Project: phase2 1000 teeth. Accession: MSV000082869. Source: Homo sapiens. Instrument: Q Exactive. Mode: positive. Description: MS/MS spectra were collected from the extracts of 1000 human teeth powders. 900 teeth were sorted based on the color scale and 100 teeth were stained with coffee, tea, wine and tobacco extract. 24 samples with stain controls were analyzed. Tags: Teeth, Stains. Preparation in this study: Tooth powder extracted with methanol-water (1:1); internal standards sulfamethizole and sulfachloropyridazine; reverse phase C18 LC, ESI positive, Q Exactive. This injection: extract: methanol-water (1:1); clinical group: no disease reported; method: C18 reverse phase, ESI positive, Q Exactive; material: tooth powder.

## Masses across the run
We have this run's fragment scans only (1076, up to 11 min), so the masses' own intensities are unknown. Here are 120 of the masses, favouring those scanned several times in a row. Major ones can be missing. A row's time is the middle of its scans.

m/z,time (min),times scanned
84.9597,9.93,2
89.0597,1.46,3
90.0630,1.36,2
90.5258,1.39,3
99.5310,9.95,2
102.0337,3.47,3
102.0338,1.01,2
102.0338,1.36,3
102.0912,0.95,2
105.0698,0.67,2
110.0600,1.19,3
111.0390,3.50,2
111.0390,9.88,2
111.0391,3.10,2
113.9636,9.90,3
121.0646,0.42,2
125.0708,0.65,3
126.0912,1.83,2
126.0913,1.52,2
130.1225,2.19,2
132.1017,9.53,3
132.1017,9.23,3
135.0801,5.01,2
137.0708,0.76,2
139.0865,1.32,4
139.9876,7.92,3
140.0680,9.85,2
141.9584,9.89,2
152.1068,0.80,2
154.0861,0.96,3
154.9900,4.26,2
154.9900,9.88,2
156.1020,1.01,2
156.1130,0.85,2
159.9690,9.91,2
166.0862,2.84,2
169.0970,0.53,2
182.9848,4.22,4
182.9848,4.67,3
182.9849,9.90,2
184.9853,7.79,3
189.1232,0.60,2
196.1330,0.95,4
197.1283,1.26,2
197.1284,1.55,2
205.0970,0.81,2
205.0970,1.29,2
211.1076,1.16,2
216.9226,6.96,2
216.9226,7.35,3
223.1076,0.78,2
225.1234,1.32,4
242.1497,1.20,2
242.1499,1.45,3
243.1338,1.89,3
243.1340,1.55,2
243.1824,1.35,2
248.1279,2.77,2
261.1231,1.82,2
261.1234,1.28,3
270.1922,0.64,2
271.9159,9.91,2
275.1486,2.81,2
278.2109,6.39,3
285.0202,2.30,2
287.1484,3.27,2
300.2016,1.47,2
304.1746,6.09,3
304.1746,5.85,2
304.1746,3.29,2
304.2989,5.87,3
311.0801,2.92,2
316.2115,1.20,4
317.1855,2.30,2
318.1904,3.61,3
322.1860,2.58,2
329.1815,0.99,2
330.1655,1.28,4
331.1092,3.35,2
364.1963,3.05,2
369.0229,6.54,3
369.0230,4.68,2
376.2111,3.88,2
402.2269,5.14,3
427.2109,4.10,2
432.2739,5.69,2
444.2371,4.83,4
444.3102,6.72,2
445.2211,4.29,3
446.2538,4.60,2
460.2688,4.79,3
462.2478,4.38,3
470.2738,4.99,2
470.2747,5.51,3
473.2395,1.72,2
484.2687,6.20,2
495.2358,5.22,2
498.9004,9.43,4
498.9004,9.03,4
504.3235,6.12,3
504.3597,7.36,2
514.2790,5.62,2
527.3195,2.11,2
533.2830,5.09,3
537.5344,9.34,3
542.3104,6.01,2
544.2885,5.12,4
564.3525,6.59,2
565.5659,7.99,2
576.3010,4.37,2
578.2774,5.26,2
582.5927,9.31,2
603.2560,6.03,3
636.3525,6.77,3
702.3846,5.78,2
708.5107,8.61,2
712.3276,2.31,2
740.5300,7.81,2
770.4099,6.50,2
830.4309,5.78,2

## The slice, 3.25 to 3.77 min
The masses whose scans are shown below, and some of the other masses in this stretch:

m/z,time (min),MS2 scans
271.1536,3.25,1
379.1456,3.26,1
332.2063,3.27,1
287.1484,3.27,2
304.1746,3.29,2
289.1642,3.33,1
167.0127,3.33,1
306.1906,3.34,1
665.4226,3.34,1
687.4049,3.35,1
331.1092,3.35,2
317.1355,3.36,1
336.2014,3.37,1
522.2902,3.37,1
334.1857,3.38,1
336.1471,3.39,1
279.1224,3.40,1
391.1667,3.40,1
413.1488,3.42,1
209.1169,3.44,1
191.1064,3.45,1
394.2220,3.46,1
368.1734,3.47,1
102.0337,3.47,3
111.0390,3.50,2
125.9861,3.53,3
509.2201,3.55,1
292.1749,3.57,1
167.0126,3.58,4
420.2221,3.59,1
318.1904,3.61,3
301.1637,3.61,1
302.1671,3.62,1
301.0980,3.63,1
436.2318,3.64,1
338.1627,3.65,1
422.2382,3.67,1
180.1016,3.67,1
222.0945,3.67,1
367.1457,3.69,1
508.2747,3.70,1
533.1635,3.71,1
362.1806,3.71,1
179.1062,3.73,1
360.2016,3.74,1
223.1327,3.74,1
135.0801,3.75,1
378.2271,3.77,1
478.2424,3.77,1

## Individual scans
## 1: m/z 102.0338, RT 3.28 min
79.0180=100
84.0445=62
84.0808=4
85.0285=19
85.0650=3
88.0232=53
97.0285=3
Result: No confident match or formula.

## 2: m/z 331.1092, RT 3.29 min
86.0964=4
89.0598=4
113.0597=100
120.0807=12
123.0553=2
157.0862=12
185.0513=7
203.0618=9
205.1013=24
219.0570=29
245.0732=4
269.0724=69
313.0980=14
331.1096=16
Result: Ranked ion formulas (unconfirmed): C17H16FN2O4+, score 0.60. Top candidate: [M+H]+ of C17H15FN2O4. If C17H16FN2O4+: fragment formulas: 313.0980 C17H14FN2O3+, 269.0724 C15H10FN2O2+, 219.0570 C11H8FN2O2+, 203.0618 C11H8FN2O+, 185.0513 C11H6FN2+, 120.0807 C8H10N+, 113.0597 C6H9O2+. Neutral losses: H2O to 313.0980.

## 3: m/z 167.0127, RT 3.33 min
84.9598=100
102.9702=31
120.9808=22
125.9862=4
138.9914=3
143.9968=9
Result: Likely inorganic or metal-containing ion.

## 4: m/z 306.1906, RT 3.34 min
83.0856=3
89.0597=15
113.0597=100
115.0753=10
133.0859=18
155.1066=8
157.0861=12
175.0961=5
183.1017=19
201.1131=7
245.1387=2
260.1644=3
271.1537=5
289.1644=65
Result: Best ion formula, uncertain: C14H28NO6+.
Peaks: 289.1644 C14H25O6+; 271.1537 C14H23O5+; 201.1131 C10H17O4+; 175.0961 C8H15O4+; 157.0861 C8H13O3+; 155.1066 C9H15O2+; 133.0859 C6H13O3+; 115.0753 C6H11O2+; 113.0597 C6H9O2+; 89.0597 C4H9O2+

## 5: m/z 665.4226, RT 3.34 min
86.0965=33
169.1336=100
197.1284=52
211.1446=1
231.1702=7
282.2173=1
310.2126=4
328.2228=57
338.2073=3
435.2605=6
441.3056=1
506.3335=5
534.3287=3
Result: Ion C33H57N6O8+, likely [M+H]+ of C33H56N6O8; structure open. Class: Polypeptides.
Peaks: 506.3335 C26H44N5O5+; 435.2605 C22H35N4O5+; 328.2228 C16H30N3O4+; 231.1702 C11H23N2O3+; 197.1284 C10H17N2O2+; 169.1336 C9H17N2O+; 86.0965 C5H12N+

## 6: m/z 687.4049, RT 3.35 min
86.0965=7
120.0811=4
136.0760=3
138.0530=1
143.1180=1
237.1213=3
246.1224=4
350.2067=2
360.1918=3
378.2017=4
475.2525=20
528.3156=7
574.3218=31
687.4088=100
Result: Comes out with scan 5, and the two masses fit one molecule, C33H56N6O8, as [M+H]+ there and [M+Na]+ here. That would make the ion C33H56N6NaO8+.
Peaks: 687.4088 precursor; 237.1213 C10H18N2NaO3+; 136.0760 C8H10NO+; 120.0811 C8H10N+; 86.0965 C5H12N+

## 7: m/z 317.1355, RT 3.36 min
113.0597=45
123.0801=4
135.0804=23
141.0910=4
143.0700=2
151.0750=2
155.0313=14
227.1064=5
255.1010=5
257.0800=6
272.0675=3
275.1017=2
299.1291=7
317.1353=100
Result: Best ion formula, uncertain: C16H22NaO5+.
Peaks: 317.1353 precursor; 227.1064 C15H15O2+; 155.0313 C5H8NaO4+; 151.0750 C9H11O2+; 143.0700 C7H11O3+; 141.0910 C8H13O2+; 135.0804 C9H11O+; 123.0801 C8H11O+; 113.0597 C6H9O2+

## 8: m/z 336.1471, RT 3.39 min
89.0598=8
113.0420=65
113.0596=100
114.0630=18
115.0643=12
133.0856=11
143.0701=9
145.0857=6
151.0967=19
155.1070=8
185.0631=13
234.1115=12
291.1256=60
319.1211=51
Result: Ion C14H26NO6S+, likely [M+NH4]+ of C14H22O6S; structure open.
Peaks: 319.1211 C14H23O6S+; 291.1256 C13H23O5S+; 234.1115 C13H16NO3+; 185.0631 C9H13O2S+; 155.1070 C9H15O2+; 151.0967 C6H15O4+; 145.0857 C7H13O3+; 143.0701 C7H11O3+; 133.0856 C6H13O3+; 113.0596 C6H9O2+; 113.0420 C6H9S+; 89.0598 C4H9O2+

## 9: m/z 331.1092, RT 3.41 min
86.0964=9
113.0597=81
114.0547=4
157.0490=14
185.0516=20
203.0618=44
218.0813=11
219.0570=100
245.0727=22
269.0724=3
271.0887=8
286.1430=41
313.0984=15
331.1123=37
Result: Ranked ion formulas (unconfirmed): C17H16FN2O4+, score 0.53. Top candidate: [M+H]+ of C17H15FN2O4. If C17H16FN2O4+: assigned product ions: 313.0984 C17H14FN2O3+, 271.0887 C15H12FN2O2+, 245.0727 C13H10FN2O2+, 219.0570 C11H8FN2O2+, 203.0618 C11H8FN2O+, 185.0516 C11H6FN2+, 157.0490 C7H9O4+, 114.0547 C5H8NO2+, 113.0597 C6H9O2+. Neutral losses: H2O to 313.0984, C6H10O4 to 185.0516.

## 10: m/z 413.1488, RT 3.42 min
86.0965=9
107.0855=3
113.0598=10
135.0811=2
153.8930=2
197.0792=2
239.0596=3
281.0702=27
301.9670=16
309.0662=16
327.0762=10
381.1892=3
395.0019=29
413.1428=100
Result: Small ions: 135.0811 C9H11O+, 113.0598 C6H9O2+, 107.0855 C8H11+, 86.0965 C5H12N+. Often a marker: 86.0965 (leucine or isoleucine immonium); isomers are possible.

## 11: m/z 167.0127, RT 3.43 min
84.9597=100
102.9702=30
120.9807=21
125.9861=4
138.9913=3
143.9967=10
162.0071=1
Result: Likely inorganic or metal-containing ion.

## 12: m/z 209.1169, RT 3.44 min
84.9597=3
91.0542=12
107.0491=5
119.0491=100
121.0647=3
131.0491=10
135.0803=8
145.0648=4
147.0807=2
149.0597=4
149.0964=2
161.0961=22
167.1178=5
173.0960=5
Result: The ion is C12H17O3+.
Peaks: 173.0960 C12H13O+; 161.0961 C11H13O+; 149.0597 C9H9O2+; 145.0648 C10H9O+; 135.0803 C9H11O+; 131.0491 C9H7O+; 119.0491 C8H7O+; 107.0491 C7H7O+; 91.0542 C7H7+

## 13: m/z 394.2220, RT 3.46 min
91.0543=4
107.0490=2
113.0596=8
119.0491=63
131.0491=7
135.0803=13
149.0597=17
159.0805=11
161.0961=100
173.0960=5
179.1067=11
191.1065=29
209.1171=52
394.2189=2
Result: Ion C21H32NO6+, likely [M+NH4]+ of C21H28O6; structure open. Class: Benzene and substituted derivatives.
Ranked candidates for C21H28O6 [M+NH4]+: Bisphenol A bis(2,3-dihydroxypropyl) ether, CC(C)(c1ccc(OCC(O)CO)cc1)c1ccc(OCC(O)CO)cc1, p=33%; CC(C)(c1ccccc1OCC(O)CO)c1ccccc1OCC(O)CO, p=4%; not listed, p=63%
Peaks: 394.2189 precursor; 209.1171 C12H17O3+; 191.1065 C12H15O2+; 179.1067 C11H15O2+; 173.0960 C12H13O+; 161.0961 C11H13O+; 159.0805 C11H11O+; 149.0597 C9H9O2+; 135.0803 C9H11O+; 131.0491 C9H7O+; 119.0491 C8H7O+; 113.0596 C6H9O2+

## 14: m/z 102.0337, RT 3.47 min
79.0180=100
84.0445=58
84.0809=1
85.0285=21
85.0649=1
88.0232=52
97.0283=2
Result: Best ion formula, uncertain: C7H4N+. This ion alone may not settle the call. Some main peaks are unassigned, so the spectrum may be mixed.

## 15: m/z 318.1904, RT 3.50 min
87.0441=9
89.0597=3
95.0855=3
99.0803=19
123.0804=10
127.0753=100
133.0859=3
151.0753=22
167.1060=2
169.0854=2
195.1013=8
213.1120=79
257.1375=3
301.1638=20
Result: The ion is C15H28NO6+.
Peaks: 301.1638 C15H25O6+; 213.1120 C11H17O4+; 151.0753 C9H11O2+; 127.0753 C7H11O2+; 123.0804 C8H11O+; 99.0803 C6H11O+; 87.0441 C4H7O2+

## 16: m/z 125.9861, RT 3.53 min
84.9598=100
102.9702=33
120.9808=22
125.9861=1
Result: Reads as calcium adduct ion (CaC3H4NO2+).

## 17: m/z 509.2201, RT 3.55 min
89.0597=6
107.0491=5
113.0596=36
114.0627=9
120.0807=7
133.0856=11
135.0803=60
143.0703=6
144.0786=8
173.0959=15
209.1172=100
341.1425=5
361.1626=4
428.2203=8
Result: Small ions: 143.0703 C7H11O3+, 120.0807 C8H10N+, 89.0597 C4H9O2+.

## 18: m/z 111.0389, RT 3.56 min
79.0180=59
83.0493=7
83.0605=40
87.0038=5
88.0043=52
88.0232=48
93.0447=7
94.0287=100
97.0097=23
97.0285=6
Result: No annotation.

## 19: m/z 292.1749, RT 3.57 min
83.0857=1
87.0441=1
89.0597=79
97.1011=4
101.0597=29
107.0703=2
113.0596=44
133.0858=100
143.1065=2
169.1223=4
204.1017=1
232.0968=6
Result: Best ion formula, uncertain: C13H26NO6+.
Peaks: 133.0858 C6H13O3+; 113.0596 C6H9O2+; 101.0597 C5H9O2+; 97.1011 C7H13+; 89.0597 C4H9O2+

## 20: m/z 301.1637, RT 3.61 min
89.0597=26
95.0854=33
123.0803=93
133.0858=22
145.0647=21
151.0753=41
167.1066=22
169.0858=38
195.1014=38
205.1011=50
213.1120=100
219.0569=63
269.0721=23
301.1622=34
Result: Small ions: 95.0854 C7H11+, 89.0597 C4H9O2+. Often a marker: 89.0597 (polyethylene glycol unit); isomers are possible.

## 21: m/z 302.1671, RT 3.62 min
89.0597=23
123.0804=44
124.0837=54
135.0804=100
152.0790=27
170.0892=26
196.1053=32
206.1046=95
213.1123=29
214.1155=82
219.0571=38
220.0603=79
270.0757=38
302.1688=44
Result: Small ions: 89.0597 C4H9O2+. Often a marker: 89.0597 (polyethylene glycol unit); isomers are possible.

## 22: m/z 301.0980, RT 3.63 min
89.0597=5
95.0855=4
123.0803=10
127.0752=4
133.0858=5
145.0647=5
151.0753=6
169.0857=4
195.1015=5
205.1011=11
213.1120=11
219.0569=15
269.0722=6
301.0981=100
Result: Neutral losses: CH4O to 269.0722. Small ions: 95.0855 C7H11+, 89.0597 C4H9O2+. Often a marker: 89.0597 (polyethylene glycol unit); isomers are possible.

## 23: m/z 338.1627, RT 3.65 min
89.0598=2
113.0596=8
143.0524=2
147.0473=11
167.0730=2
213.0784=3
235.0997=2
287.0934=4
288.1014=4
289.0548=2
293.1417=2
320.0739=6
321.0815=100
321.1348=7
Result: The ion is C14H28NO6S+. This scan alone may not settle the call. Some main peaks are unassigned, so the spectrum may be mixed.

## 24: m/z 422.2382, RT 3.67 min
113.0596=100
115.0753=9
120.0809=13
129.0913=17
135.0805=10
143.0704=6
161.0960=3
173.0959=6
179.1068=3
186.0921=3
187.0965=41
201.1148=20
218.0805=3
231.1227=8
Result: Best ion formula, uncertain: C19H36NO9+.
Peaks: 231.1227 C11H19O5+; 201.1148 C13H15NO+•; 187.0965 C9H15O4+; 173.0959 C12H13O+; 143.0704 C7H11O3+; 135.0805 C9H11O+; 129.0913 C7H13O2+; 115.0753 C6H11O2+; 113.0596 C6H9O2+

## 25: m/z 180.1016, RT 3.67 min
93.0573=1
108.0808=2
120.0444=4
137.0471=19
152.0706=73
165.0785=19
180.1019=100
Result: Tentatively ethyl 4-(methylamino)benzoate, CCOC(=O)c1ccc(NC)cc1 (C10H13NO2, [M+H]+). Class: Benzene and substituted derivatives.
Ranked candidates for C10H13NO2 [M+H]+: ethyl 4-(methylamino)benzoate, CCOC(=O)c1ccc(NC)cc1, p=54%; not listed, p=46%
Peaks: 180.1019 precursor; 165.0785 C9H11NO2+•; 152.0706 C8H10NO2+; 137.0471 C7H7NO2+•; 120.0444 C7H6NO+

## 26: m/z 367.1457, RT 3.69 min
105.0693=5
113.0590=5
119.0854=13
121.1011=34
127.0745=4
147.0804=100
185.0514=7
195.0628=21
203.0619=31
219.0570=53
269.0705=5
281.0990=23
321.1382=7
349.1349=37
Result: Neutral losses: H2O to 349.1349. Small ions: 121.1011 C9H13+, 119.0854 C9H11+.

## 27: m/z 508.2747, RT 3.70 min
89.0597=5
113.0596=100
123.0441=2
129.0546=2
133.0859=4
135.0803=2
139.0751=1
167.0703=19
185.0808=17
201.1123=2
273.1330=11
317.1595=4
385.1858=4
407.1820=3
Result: Ion C23H42NO11+, likely [M+NH4]+ of C23H38O11; structure open.
Peaks: 317.1595 C15H25O7+; 273.1330 C13H21O6+; 185.0808 C9H13O4+; 167.0703 C9H11O3+; 133.0859 C6H13O3+; 113.0596 C6H9O2+; 89.0597 C4H9O2+

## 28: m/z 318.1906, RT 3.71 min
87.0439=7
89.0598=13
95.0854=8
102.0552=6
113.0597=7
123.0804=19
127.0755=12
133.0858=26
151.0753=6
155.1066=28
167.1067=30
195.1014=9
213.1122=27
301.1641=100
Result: The ion is C15H28NO6+.
Peaks: 301.1641 C15H25O6+; 213.1122 C11H17O4+; 167.1067 C10H15O2+; 155.1066 C9H15O2+; 151.0753 C9H11O2+; 133.0858 C6H13O3+; 127.0755 C7H11O2+; 123.0804 C8H11O+; 113.0597 C6H9O2+; 95.0854 C7H11+; 89.0598 C4H9O2+; 87.0439 C4H7O2+

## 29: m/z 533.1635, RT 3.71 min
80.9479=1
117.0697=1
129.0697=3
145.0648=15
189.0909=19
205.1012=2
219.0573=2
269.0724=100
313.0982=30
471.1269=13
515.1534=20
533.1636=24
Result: Ranked ion formulas (unconfirmed): C30H31O5P2+, score 0.77; C25H26N4NaO8+, score 0.09. Top candidate: [M+H]+ of C30H30O5P2. If C30H31O5P2+: assigned product ions: 515.1534 C30H29O4P2+, 471.1269 C28H25O3P2+, 189.0909 C12H13O2+, 145.0648 C10H9O+. Neutral losses: H2O to 515.1534.

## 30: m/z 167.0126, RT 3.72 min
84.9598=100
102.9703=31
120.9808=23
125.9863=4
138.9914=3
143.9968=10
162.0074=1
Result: Likely inorganic or metal-containing ion.

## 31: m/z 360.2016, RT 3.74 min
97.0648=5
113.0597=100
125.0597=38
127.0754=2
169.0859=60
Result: Ranked ion formulas (unconfirmed): C17H30NO7+, score 0.86. If C17H30NO7+: fragments: 169.0859 C9H13O3+, 125.0597 C7H9O2+, 113.0597 C6H9O2+, 97.0648 C6H9O+.

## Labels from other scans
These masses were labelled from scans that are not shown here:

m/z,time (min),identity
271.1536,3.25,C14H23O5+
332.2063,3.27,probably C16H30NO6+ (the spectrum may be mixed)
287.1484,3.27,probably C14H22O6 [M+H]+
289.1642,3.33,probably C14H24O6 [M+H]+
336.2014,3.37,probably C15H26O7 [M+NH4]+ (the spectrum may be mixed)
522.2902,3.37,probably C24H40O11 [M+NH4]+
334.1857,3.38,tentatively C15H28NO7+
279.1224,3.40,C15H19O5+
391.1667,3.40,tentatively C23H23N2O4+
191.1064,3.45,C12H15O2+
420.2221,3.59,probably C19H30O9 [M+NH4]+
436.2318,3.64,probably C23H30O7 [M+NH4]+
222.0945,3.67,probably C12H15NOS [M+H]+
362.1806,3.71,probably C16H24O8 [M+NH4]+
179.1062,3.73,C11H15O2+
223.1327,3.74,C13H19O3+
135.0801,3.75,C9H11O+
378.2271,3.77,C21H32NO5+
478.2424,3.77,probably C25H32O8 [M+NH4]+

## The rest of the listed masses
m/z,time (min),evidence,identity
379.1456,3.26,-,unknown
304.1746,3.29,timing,probably [M+NH4]+ of the molecule that gives 287.1484 (C14H22O6)
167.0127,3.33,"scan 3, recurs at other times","probably an inorganic or metal-containing ion (perhaps background, or a peak's tail)"
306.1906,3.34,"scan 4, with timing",probably [M+NH4]+ of the molecule that gives 289.1642 (C14H24O6)
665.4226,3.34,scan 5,probably C33H56N6O8 [M+H]+
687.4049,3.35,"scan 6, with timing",probably [M+Na]+ of the molecule that gives 665.4226 (C33H56N6O8)
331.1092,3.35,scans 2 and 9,unknown
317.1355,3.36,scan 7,tentatively C16H22NaO5+
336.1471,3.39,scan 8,probably C14H22O6S [M+NH4]+
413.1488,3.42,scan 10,unknown
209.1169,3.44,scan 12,C12H17O3+
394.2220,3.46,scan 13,probably C21H28O6 [M+NH4]+
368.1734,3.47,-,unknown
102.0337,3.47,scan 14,tentatively C7H4N+ (the spectrum may be mixed)
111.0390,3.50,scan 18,unknown
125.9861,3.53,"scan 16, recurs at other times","probably a calcium adduct ion (perhaps background, or a peak's tail)"
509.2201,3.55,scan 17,unknown
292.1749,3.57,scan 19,tentatively C13H26NO6+
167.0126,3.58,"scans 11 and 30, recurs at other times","probably an inorganic or metal-containing ion (perhaps background, or a peak's tail)"
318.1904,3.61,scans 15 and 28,C15H28NO6+
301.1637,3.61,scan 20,unknown
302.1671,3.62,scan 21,unknown
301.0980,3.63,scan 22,unknown
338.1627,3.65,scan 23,probably C14H28NO6S+ (the spectrum may be mixed)
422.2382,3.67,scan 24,tentatively C19H36NO9+
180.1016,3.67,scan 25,"tentatively ethyl 4-(methylamino)benzoate, C10H13NO2 [M+H]+"
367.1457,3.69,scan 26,unknown
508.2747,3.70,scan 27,probably C23H38O11 [M+NH4]+
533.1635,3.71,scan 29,unknown
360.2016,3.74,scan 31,unknown

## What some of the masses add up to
- At 3.27 min, 2 masses probably come from one molecule, C14H22O6: 287.1484 [M+H]+ and 304.1746 [M+NH4]+.
- At 3.33 min, 2 masses probably come from one molecule, C14H24O6: 289.1642 [M+H]+ and 306.1906 [M+NH4]+.
- At 3.34 min, 2 masses probably come from one molecule, C33H56N6O8: 665.4226 [M+H]+ and 687.4049 [M+Na]+.